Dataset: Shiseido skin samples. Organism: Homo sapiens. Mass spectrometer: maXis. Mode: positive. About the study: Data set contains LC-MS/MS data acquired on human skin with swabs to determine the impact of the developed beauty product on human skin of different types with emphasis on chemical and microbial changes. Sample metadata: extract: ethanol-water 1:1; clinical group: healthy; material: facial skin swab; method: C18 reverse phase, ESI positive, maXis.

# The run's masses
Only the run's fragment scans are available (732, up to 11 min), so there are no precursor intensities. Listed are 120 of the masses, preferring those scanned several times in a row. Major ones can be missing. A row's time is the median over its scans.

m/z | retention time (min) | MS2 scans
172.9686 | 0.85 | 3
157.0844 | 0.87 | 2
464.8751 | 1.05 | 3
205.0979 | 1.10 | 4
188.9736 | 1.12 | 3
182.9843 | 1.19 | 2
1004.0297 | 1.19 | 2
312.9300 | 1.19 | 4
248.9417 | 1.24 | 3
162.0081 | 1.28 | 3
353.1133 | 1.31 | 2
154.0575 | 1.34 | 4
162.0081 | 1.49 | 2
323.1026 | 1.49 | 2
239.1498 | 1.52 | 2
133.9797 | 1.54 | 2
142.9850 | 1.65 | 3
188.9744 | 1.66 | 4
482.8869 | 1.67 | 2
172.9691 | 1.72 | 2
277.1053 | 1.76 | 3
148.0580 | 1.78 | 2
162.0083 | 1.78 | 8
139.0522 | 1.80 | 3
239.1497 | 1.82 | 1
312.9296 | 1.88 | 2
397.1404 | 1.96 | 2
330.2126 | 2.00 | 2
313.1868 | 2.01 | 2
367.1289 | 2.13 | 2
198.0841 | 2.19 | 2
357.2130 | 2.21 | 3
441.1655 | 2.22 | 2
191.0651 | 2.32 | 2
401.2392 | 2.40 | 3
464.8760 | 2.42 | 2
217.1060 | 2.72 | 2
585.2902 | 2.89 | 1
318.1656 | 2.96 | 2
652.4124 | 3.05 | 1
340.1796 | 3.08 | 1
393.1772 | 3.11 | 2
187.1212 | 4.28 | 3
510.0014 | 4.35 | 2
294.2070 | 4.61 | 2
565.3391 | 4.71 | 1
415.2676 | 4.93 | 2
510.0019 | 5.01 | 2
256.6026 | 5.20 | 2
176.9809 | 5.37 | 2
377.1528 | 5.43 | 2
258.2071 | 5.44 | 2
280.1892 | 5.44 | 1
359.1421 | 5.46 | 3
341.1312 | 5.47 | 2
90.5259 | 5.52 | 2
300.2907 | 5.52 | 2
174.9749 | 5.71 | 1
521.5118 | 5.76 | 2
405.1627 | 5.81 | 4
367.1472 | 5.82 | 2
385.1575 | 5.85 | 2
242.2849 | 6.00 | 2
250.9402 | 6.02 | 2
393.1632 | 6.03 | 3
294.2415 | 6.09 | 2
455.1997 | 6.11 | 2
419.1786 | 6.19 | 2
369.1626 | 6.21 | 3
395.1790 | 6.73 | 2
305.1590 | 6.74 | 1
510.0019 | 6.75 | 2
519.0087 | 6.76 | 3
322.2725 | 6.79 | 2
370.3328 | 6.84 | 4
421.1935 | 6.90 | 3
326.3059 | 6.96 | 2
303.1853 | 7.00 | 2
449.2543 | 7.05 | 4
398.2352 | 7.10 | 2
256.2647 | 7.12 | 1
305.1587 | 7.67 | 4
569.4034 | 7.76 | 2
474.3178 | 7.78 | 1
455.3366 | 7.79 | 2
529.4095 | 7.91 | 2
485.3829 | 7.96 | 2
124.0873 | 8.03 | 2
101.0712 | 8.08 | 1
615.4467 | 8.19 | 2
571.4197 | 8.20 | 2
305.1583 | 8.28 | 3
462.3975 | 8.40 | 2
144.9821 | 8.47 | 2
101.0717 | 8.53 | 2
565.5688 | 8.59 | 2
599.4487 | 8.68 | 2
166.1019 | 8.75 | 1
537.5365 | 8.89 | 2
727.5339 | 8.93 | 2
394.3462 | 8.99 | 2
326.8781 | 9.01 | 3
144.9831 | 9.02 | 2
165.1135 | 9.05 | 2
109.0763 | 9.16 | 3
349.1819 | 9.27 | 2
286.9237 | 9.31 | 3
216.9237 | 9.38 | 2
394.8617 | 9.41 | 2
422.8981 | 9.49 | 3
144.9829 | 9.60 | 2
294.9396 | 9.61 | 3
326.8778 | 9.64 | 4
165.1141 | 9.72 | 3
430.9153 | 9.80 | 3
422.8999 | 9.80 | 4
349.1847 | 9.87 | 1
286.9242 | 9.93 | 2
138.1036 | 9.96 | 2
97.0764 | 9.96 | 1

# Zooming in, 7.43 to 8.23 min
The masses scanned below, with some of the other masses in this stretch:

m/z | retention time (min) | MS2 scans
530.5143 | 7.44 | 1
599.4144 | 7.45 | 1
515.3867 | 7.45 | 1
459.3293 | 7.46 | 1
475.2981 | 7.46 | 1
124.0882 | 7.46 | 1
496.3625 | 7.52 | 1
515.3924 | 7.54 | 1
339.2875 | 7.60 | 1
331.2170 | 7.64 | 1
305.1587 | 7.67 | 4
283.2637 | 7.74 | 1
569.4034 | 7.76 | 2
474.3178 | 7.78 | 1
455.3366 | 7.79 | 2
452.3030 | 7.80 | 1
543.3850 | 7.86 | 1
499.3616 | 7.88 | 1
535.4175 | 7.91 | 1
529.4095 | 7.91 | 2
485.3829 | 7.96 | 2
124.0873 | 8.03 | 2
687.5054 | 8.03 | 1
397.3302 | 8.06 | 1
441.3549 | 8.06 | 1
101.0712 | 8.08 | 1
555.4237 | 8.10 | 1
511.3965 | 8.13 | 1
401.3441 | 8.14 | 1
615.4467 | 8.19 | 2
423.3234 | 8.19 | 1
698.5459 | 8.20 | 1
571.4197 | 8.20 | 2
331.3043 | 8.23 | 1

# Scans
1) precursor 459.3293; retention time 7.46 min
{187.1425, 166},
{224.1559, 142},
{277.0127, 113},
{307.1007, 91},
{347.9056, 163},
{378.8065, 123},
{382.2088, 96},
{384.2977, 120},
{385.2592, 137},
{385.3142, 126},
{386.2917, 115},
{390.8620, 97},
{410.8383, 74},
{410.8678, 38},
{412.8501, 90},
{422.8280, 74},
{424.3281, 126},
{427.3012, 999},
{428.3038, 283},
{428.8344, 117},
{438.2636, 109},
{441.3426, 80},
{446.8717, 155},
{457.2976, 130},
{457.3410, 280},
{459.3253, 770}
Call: Mass differences fit CH4O to 427.3012, C2H5NO2 to 384.2977. Formula: undetermined. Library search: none.

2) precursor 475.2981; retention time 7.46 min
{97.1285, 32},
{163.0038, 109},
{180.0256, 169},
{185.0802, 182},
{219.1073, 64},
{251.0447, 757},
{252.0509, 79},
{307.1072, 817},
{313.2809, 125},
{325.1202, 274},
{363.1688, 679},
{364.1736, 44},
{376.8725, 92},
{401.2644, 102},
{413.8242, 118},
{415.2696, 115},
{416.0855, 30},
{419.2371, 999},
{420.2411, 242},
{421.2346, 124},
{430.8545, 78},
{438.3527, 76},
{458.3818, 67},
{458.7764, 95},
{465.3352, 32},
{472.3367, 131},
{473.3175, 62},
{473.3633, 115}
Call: Likely formula C28H43O4P ([M+H]+, ion C28H44O4P+).
Peak formulas, by exact mass:
- 419.2371 C24H36O4P+ (C4H8 lost)
- 363.1688 C20H28O4P+
- 307.1072 C16H20O4P+
- 251.0447 C12H12O4P+

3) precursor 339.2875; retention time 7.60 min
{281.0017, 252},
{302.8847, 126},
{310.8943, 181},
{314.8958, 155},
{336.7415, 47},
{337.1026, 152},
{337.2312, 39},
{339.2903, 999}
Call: Ion formula probably C19H40NaO3+. This ion alone may not settle the call.

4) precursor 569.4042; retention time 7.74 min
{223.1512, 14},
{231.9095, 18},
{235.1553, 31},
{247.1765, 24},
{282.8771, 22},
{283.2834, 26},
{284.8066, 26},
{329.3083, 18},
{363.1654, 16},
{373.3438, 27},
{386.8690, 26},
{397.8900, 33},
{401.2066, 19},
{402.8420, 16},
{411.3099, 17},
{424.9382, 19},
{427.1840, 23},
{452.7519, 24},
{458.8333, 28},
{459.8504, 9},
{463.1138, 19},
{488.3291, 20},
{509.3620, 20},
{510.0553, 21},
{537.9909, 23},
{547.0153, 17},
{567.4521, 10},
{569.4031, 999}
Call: Ion formula C30H58NaO8+; adduct and structure open. This ion alone may not settle the call.

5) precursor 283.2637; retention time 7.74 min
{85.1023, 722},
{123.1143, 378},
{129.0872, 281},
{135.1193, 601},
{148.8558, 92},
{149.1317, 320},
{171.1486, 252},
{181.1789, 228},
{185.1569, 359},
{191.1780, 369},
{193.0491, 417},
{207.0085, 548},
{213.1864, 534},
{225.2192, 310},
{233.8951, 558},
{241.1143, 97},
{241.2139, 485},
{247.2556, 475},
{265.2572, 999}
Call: Likely formula C18H34O2 ([M+H]+, ion C18H35O2+). Some main peaks are unassigned, so the spectrum may be mixed.

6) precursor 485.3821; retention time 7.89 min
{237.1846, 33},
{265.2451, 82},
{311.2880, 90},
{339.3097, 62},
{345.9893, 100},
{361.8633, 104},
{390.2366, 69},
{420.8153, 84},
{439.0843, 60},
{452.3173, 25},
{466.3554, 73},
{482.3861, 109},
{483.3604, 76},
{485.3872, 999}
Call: Ion formula probably C26H54NaO6+. This ion alone may not settle the call.

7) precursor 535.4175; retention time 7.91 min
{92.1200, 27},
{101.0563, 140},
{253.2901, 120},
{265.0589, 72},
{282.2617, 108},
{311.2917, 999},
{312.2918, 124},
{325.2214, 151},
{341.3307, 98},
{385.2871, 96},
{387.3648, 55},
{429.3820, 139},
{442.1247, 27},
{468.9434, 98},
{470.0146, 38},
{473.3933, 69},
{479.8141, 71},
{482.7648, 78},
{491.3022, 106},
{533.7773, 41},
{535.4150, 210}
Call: Likely formula C29H58O8 ([M+H]+, ion C29H59O8+). Likely class: Glycerolipids. This scan alone may not settle the call.
Peak formulas, by exact mass:
- 535.4150 C29H59O8+ (precursor)
- 387.3648 C27H47O+
- 325.2214 C15H33O7+
- 311.2917 C20H39O2+
- 253.2901 C18H37+

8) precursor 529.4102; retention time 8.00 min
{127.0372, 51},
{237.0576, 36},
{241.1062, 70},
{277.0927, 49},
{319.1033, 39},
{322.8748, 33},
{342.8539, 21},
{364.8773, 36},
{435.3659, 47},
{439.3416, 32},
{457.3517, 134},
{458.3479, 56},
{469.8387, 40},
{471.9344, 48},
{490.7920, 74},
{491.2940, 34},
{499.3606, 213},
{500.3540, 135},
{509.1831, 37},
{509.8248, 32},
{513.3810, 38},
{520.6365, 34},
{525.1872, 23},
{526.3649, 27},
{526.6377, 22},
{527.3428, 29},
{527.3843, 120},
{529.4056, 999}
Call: Ion formula probably C28H58NaO7+. This ion alone may not settle the call.

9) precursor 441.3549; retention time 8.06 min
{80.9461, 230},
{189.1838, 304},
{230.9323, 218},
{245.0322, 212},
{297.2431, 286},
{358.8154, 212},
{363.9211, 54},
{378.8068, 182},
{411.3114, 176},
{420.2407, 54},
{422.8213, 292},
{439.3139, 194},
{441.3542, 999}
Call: Ion formula probably C24H50NaO5+. This ion alone may not settle the call.

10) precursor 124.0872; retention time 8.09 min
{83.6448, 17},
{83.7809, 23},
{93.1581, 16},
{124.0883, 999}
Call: Ion formula C6H10N3+; adduct and structure open. This scan alone may not settle the call.

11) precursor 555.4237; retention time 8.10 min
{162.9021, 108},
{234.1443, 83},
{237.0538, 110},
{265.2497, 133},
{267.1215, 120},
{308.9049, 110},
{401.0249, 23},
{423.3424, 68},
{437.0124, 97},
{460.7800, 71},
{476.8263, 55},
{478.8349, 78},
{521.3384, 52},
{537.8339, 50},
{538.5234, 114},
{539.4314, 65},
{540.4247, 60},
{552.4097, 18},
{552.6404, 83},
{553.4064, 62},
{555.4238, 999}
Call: Ion formula probably C30H60NaO7+. This ion alone may not settle the call.

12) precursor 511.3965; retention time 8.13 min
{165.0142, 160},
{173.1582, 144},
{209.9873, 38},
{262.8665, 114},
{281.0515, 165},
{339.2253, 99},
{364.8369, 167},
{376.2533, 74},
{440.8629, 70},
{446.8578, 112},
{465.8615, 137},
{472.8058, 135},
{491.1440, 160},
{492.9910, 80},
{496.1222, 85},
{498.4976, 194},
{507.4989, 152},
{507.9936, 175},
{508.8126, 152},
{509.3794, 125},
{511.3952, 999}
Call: Ion formula probably C28H56NaO6+. This ion alone may not settle the call. Some main peaks are unassigned, so the spectrum may be mixed.

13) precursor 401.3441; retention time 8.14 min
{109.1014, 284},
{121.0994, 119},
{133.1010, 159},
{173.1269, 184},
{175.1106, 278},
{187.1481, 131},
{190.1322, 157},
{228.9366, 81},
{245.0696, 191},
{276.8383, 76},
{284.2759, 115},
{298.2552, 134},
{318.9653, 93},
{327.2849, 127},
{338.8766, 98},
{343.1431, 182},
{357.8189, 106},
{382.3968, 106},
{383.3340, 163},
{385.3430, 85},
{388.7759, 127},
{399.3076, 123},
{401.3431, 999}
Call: Likely formula C27H44O2 ([M+H]+, ion C27H45O2+).

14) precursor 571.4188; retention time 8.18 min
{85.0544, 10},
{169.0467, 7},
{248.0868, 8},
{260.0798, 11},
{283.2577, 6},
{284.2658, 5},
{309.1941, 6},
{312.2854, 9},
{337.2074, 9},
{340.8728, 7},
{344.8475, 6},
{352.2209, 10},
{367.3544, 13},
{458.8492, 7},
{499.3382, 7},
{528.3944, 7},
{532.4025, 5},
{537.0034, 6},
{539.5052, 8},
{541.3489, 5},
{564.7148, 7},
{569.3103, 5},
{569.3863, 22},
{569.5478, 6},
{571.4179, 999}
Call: Ion formula C30H60NaO8+; adduct and structure open. This ion alone may not settle the call.

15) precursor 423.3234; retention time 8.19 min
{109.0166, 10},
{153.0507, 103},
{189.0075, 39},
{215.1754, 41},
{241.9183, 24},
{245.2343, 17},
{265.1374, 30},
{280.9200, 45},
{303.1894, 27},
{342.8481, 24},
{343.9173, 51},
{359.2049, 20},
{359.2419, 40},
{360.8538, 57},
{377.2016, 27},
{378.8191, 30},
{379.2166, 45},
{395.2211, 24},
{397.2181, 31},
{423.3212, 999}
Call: Comes out with scan 13, and together they fit one molecule, C27H44O2, as [M+H]+ there and [M+Na]+ here. That would make the ion C27H44NaO2+.

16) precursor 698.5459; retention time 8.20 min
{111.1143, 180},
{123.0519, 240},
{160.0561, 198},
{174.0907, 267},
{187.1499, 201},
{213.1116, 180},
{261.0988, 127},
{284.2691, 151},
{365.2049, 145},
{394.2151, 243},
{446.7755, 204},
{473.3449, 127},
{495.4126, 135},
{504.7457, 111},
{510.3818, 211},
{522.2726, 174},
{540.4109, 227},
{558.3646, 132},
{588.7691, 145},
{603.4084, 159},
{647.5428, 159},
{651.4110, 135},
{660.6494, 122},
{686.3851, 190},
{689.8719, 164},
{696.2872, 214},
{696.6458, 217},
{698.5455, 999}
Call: Ion formula probably C36H76NO11+. This scan alone may not settle the call.

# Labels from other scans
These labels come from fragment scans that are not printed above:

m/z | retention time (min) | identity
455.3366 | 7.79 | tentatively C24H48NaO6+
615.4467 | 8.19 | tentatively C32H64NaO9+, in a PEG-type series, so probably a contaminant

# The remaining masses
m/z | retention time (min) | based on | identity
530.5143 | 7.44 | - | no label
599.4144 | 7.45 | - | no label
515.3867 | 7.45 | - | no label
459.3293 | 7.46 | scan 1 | no label
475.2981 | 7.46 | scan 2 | probably C28H43O4P [M+H]+
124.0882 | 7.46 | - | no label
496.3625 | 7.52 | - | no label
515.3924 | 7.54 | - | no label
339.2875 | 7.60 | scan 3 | tentatively C19H40NaO3+
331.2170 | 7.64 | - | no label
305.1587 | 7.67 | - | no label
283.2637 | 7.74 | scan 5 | probably C18H34O2 [M+H]+ (the spectrum may be mixed)
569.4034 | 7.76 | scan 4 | probably C30H58NaO8+
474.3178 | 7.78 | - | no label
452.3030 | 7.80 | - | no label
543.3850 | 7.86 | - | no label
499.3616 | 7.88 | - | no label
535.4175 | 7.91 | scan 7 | probably C29H58O8 [M+H]+
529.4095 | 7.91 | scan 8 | tentatively C28H58NaO7+
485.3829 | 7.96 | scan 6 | tentatively C26H54NaO6+
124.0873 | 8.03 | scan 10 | probably C6H10N3+
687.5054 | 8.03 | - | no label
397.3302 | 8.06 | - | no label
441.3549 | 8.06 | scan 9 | tentatively C24H50NaO5+
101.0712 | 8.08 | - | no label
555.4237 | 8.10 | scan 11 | tentatively C30H60NaO7+
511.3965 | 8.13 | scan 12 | tentatively C28H56NaO6+ (the spectrum may be mixed)
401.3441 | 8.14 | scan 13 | probably C27H44O2 [M+H]+
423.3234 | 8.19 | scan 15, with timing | probably [M+Na]+ of the molecule that gives 401.3441 (C27H44O2)
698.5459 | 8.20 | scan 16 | tentatively C36H76NO11+
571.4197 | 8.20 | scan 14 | probably C30H60NaO8+, in a PEG-type series, so probably a contaminant
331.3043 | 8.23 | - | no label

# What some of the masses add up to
- At 8.14 min, 2 masses probably come from one molecule, C27H44O2: 401.3441 [M+H]+ and 423.3234 [M+Na]+.